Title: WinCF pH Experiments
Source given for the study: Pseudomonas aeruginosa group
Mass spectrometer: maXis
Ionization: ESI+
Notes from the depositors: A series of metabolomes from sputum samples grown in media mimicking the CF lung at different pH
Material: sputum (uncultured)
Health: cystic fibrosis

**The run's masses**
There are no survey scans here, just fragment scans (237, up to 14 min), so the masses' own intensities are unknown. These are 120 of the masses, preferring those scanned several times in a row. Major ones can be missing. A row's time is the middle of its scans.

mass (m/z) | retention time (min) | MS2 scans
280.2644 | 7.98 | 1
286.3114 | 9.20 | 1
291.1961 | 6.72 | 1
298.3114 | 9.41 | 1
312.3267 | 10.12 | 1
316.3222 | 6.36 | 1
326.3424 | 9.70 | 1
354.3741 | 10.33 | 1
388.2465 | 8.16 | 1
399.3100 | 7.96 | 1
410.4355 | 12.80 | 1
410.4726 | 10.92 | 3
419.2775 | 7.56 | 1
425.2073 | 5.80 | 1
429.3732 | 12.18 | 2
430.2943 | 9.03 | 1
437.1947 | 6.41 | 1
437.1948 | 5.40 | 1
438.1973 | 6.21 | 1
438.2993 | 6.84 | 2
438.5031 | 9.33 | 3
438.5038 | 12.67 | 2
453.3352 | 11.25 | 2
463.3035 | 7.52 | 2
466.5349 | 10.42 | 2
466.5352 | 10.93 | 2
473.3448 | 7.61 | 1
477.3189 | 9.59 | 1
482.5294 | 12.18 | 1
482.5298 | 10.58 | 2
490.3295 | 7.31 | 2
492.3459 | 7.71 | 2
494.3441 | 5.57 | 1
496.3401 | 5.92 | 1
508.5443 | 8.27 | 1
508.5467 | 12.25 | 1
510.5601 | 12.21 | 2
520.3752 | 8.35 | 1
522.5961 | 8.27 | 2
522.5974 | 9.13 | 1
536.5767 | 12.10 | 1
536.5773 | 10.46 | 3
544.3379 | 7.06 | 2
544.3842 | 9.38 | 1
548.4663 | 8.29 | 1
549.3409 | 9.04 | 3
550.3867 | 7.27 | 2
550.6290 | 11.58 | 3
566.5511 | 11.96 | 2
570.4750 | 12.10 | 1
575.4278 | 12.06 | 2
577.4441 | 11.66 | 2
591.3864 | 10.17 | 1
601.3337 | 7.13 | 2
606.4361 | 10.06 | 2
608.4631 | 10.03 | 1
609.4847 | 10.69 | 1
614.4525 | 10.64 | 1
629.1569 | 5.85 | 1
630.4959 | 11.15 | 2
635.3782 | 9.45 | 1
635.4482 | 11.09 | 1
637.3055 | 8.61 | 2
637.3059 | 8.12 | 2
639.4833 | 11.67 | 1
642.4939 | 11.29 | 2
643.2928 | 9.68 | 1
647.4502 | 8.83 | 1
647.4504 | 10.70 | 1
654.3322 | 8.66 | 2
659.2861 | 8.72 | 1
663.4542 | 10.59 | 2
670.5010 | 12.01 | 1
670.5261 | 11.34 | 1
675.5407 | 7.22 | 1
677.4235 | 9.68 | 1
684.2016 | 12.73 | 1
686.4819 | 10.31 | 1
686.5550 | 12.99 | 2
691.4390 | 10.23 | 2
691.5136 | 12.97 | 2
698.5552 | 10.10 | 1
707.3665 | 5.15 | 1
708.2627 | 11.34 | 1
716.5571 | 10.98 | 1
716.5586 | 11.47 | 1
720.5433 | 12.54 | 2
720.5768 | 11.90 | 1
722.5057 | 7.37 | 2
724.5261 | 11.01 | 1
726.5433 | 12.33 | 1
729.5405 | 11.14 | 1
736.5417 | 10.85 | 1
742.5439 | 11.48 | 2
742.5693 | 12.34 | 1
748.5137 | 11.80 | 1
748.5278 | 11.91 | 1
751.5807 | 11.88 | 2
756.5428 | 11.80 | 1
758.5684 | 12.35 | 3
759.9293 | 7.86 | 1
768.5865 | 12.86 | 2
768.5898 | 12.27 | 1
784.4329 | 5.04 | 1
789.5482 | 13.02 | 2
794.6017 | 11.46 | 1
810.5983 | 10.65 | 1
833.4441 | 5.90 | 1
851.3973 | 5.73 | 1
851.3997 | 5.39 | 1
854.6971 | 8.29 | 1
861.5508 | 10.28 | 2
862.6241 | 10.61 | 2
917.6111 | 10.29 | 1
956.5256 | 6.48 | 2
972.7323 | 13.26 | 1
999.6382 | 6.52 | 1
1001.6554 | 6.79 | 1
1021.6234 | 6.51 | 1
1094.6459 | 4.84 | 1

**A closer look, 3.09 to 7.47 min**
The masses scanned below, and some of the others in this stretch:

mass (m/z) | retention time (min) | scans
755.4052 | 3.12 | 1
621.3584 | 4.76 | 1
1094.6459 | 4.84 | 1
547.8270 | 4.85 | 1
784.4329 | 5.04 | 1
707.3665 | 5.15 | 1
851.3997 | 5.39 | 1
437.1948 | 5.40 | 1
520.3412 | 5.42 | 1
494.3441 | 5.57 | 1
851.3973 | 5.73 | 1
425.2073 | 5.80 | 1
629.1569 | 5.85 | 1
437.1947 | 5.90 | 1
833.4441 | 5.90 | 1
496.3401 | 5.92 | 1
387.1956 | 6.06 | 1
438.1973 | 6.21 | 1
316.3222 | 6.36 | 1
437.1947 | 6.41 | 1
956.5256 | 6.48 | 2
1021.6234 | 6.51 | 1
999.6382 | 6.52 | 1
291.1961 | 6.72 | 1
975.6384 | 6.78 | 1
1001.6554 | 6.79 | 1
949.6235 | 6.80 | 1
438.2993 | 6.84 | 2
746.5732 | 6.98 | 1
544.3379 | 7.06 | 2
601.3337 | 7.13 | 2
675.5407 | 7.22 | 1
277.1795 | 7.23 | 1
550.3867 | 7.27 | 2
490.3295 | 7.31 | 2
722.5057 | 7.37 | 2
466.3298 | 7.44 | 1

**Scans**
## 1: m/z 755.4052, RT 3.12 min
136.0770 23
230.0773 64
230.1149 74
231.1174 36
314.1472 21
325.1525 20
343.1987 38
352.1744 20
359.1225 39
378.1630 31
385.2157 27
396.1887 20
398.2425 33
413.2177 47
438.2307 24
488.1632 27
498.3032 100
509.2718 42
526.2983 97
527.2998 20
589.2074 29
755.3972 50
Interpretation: Unknown.

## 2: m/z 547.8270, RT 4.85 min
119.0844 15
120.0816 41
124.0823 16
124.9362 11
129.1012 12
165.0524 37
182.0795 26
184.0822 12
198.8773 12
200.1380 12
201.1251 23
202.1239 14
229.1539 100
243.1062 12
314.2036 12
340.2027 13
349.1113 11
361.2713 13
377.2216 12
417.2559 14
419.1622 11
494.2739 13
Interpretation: Small ions: 120.0816 C8H10N+.

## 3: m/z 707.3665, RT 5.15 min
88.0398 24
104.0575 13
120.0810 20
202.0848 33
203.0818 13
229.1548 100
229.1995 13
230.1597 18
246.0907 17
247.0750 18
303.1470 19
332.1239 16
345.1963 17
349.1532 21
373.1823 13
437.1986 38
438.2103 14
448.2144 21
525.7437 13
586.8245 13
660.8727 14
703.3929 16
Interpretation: Small ions: 120.0810 C8H10N+, 88.0398 C3H6NO2+.

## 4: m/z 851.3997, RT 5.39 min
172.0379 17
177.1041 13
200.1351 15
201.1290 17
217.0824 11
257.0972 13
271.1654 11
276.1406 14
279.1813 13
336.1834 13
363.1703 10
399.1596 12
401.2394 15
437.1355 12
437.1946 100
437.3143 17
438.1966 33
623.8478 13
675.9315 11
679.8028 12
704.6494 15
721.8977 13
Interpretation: Best ion formula, uncertain: C48H60NaO12+. A better scan would help confirm this. (p = 0.74).
Peak formulas, by exact mass: 401.2394 C17H37O10+ | 363.1703 C25H24NaO+ | 279.1813 C13H27O6+ | 271.1654 C16H24NaO2+ | 257.0972 C19H13O+ | 217.0824 C11H14NaO3+

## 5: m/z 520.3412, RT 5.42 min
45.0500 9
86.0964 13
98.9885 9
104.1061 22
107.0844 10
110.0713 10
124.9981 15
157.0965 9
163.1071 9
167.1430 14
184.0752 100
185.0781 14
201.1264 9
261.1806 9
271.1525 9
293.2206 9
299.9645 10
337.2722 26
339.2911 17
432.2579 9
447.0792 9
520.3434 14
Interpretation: C26H51NO7P+; most likely C26H50NO7P as [M+H]+. No structure assigned. (p = 0.74). Likely class: Glycerophospholipids.
Peak formulas, by exact mass: 520.3434 C26H51NO7P+ (precursor) | 337.2722 C21H37O3+ | 201.1264 C14H17O+ | 167.1430 C11H19O+ | 107.0844 C8H11+ | 104.1061 C5H14NO+ | 86.0964 C5H12N+

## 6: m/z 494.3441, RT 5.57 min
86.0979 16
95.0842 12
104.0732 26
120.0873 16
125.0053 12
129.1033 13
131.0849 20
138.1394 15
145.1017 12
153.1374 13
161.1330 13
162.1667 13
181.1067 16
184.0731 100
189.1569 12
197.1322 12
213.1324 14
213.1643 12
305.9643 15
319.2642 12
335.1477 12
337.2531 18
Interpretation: Small ions: 161.1330 C12H17+, 145.1017 C11H13+, 131.0849 C10H11+.

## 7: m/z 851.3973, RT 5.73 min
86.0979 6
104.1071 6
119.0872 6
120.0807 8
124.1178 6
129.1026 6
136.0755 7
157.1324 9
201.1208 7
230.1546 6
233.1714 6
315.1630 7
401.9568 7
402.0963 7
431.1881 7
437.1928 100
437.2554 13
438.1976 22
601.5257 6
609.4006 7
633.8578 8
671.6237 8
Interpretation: Small ions: 129.1026 C6H13N2O+, 120.0807 C8H10N+, 104.1071 C5H14NO+.

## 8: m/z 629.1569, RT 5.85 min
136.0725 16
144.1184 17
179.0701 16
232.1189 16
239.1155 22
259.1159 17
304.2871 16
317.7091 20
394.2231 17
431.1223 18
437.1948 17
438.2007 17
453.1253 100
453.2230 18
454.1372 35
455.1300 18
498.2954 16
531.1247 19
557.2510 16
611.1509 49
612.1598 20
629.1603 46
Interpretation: Mass differences fit C6H8O6 to 453.1253.

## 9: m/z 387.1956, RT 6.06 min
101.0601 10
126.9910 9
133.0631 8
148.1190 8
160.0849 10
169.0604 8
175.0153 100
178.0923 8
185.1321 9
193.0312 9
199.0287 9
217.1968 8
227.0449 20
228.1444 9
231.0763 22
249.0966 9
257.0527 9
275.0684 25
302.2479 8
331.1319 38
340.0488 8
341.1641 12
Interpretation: Mass differences fit C4H8 to 331.1319. Small ions: 169.0604 C7H9N2O3+, 101.0601 C5H9O2+.

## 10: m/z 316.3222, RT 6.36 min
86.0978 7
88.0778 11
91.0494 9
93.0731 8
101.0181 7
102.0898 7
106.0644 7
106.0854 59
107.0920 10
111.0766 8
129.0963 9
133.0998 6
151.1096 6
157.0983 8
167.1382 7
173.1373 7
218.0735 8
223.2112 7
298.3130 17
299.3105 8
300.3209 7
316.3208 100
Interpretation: Best ion formula, uncertain: C19H42NO2+.

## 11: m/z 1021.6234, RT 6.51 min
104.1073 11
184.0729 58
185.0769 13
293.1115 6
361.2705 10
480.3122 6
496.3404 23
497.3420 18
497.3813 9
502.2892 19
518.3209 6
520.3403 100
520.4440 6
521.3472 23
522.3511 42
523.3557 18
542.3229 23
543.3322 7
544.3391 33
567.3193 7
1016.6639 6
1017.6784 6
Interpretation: Small ions: 104.1073 C5H14NO+.

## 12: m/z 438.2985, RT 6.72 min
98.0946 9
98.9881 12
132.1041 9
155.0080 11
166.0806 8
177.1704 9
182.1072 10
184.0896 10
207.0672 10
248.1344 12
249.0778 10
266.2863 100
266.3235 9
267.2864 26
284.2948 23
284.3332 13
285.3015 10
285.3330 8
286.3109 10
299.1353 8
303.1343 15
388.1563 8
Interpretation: Best ion formula, uncertain: C21H45NO6P+. A better scan would help confirm this.

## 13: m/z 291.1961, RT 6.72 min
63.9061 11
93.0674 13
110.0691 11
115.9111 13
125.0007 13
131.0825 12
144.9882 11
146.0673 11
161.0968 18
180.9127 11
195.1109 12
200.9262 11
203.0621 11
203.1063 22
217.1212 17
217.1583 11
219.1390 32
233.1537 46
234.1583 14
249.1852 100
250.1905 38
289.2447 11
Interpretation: Composition C18H27O3+; not identified further. (p = 0.97).
Peak formulas, by exact mass: 249.1852 C16H25O2+ loss of C2H2O | 233.1537 C15H21O2+ loss of C3H6O | 219.1390 C14H19O2+ loss of C4H8O | 217.1583 C15H21O+ loss of C3H6O2 | 217.1212 C14H17O2+ loss of C4H10O | 203.1063 C13H15O2+ loss of C5H12O | 161.0968 C11H13O+
Possible structures for C18H26O3 [M+H]+ (probability): Inocoterone acetate, CCC1=C2CCC3(C)C(OC(C)=O)CCC3C2CCC1=O, p=0.19 | oxabolone, CC12CCC3C4CCC(=O)C(O)=C4CCC3C1CCC2O, p=0.03 | none of these, p=0.78

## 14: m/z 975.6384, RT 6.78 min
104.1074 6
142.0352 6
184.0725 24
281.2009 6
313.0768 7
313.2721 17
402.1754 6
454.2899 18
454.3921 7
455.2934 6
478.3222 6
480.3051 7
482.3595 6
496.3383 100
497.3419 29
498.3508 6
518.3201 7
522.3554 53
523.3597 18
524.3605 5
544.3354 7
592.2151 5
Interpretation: Small ions: 104.1074 C5H14NO+.

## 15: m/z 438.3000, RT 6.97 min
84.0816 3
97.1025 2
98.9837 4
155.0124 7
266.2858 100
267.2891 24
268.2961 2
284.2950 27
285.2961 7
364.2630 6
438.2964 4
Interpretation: Best ion formula, uncertain: C21H45NO6P+. A better scan would help confirm this.

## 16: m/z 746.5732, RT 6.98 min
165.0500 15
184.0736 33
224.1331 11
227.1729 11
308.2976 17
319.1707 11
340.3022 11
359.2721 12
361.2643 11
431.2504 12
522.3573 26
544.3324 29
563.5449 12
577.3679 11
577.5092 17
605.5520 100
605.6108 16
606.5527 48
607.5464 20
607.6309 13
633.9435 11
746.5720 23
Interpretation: Best ion formula, uncertain: C41H81NO8P+. (p = 0.74). Likely class: Glycerophospholipids.
Peak formulas, by exact mass: 746.5720 C41H81NO8P+ (precursor) | 605.5520 C39H73O4+ | 563.5449 C40H69N+• | 522.3573 C26H53NO7P+ | 319.1707 C22H23O2+

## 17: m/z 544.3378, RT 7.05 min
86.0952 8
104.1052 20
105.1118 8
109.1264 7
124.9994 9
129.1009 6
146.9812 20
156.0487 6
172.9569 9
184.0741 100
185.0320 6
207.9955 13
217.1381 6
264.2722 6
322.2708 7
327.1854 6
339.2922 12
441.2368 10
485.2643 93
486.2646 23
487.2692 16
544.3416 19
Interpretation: Composition C26H52NNaO7P+; not identified further. (p = 1.00). Likely class: Glycerophospholipids.
Peak formulas, by exact mass: 544.3416 C26H52NNaO7P+ (precursor) | 485.2643 C23H43NaO7P+ loss of C3H9N | 441.2368 C21H39NaO6P+ | 339.2922 C24H37N+• | 322.2708 C18H37NNaO2+ | 146.9812 C2H5NaO4P+

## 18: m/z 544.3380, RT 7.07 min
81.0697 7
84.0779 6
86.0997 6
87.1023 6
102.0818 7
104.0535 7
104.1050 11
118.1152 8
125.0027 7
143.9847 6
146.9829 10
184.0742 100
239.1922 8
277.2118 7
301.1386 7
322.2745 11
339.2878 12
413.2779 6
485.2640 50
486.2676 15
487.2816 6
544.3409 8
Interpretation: Best ion formula, uncertain: C26H52NNaO7P+. A better scan would help confirm this. (p = 0.74).
Peak formulas, by exact mass: 544.3409 C26H52NNaO7P+ (precursor) | 485.2640 C23H43NaO7P+ loss of C3H9N | 413.2779 C21H43NaO4P+ | 322.2745 C20H36NO2+ | 277.2118 C16H30NaO2+ | 146.9829 C4H4O4P+ | 143.9847 C4H3NO3P+ | 81.0697 C6H9+

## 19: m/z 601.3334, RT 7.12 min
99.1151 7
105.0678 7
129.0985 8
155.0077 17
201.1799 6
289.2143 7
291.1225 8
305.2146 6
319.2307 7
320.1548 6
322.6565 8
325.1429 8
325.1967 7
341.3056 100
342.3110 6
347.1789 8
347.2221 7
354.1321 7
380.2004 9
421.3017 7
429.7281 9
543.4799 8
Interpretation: A weak lead: LPI 18:0, C27H53O12P, [M+H]+. (p = 0.57).
Peak formulas, by exact mass: 341.3056 C21H41O3+ | 325.1967 C25H25+ | 291.1225 C16H19O5+ | 289.2143 C19H29O2+

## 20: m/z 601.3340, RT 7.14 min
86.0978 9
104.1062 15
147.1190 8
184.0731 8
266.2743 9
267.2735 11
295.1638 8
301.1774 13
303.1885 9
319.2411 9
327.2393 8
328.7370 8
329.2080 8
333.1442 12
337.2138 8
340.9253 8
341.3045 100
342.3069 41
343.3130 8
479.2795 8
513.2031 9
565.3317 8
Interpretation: A weak lead: LPI 18:0, C27H53O12P, [M+H]+. (p = 0.57).
Peak formulas, by exact mass: 479.2795 C23H44O8P+ | 341.3045 C21H41O3+ | 337.2138 C16H34O5P+ | 329.2080 C14H34O6P+ | 301.1774 C12H30O6P+

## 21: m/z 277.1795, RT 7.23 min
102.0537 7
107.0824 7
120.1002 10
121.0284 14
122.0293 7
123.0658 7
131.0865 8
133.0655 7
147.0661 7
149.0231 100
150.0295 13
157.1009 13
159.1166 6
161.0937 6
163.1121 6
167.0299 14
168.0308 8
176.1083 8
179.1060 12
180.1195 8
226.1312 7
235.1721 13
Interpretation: C17H25O3+; most likely C17H24O3 as [M+H]+. No structure assigned. (p = 0.83).
Peak formulas, by exact mass: 179.1060 C11H15O2+ loss of C6H10O | 163.1121 C11H15O+ | 159.1166 C12H15+ | 157.1009 C12H13+ | 149.0231 C8H5O3+ | 133.0655 C9H9O+ | 121.0284 C7H5O2+

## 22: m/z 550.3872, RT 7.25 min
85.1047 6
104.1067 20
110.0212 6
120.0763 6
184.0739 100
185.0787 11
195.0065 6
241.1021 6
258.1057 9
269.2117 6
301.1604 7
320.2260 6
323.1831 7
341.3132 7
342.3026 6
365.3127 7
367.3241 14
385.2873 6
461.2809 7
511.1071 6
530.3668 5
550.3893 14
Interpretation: Probably LPC 20:1, C28H56NO7P, as [M+H]+. (p = 0.81).
Peak formulas, by exact mass: 550.3893 C28H57NO7P+ (precursor) | 385.2873 C22H42O3P+ | 367.3241 C26H41N+• | 269.2117 C16H29O3+ | 104.1067 C5H14NO+

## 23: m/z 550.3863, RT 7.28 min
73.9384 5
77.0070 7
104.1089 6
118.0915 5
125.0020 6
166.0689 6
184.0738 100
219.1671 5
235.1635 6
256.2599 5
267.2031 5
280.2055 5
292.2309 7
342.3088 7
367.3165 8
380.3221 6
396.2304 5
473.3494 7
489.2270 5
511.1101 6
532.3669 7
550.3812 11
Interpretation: C28H57NO7P+; most likely C28H56NO7P as [M+H]+. No structure assigned. (p = 0.88). Likely class: Glycerophospholipids.
Peak formulas, by exact mass: 550.3812 C28H57NO7P+ (precursor) | 280.2055 C20H26N+

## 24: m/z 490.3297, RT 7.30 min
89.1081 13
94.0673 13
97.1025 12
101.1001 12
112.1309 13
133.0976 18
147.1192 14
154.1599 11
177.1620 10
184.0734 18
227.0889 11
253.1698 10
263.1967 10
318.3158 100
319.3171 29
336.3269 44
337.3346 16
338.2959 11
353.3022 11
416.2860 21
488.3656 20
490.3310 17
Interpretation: Small ions: 154.1599 C10H20N+, 89.1081 C4H13N2+.

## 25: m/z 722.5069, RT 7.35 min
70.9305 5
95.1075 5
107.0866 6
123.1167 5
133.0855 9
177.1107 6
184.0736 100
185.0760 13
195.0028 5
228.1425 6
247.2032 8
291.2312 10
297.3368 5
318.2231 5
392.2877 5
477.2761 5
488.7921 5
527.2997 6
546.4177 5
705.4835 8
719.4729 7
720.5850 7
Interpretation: Candidate ion formulas, none certain: C43H68N3O6+, score 0.09.

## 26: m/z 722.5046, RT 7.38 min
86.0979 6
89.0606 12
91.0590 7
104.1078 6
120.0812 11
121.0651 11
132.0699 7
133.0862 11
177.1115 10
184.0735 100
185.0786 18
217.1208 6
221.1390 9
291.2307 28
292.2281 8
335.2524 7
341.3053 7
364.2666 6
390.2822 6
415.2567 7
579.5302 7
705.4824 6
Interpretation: Small ions: 133.0862 C6H13O3+, 121.0651 C8H9O+, 120.0812 C8H10N+, 104.1078 C5H14NO+, 89.0606 C4H9O2+.

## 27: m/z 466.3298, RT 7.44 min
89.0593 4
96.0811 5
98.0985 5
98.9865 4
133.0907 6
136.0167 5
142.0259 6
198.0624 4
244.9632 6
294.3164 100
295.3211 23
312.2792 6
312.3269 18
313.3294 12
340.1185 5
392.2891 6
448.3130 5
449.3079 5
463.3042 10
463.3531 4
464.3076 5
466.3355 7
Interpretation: C23H49NO6P+; most likely C23H48NO6P as [M+H]+. No structure assigned. (p = 0.75). Likely class: Glycerophospholipids.
Peak formulas, by exact mass: 312.3269 C20H42NO+ | 294.3164 C20H40N+ | 142.0259 C2H9NO4P+ | 96.0811 C6H10N+

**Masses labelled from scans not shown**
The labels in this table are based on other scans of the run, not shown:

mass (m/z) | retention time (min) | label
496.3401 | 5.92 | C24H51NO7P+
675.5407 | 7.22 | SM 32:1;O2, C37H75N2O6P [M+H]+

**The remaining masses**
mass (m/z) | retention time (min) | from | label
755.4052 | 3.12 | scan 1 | not assigned
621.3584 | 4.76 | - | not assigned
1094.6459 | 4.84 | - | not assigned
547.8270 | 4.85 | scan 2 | not assigned
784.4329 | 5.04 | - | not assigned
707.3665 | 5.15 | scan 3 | not assigned
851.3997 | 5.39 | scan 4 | tentatively C48H60NaO12+
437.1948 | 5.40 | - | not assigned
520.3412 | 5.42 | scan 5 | probably C26H50NO7P [M+H]+
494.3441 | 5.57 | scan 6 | not assigned
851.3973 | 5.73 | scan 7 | not assigned
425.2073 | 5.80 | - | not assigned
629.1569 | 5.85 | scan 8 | not assigned
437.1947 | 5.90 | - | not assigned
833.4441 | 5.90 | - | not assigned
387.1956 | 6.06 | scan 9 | not assigned
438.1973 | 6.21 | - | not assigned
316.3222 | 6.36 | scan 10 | tentatively C19H42NO2+
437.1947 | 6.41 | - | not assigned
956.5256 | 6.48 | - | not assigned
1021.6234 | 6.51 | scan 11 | not assigned
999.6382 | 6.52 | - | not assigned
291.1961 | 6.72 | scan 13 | C18H27O3+
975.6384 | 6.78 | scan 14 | not assigned
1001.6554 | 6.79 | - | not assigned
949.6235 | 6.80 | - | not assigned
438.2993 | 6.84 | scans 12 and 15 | tentatively C21H45NO6P+
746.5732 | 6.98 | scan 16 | tentatively C41H81NO8P+
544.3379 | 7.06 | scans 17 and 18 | C26H52NNaO7P+
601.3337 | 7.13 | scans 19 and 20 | tentatively LPI 18:0, C27H53O12P [M+H]+
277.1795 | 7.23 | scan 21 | probably C17H24O3 [M+H]+
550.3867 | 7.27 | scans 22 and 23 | likely LPC 20:1, C28H56NO7P [M+H]+
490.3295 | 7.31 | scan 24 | not assigned
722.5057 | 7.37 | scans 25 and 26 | not assigned
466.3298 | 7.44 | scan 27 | probably C23H48NO6P [M+H]+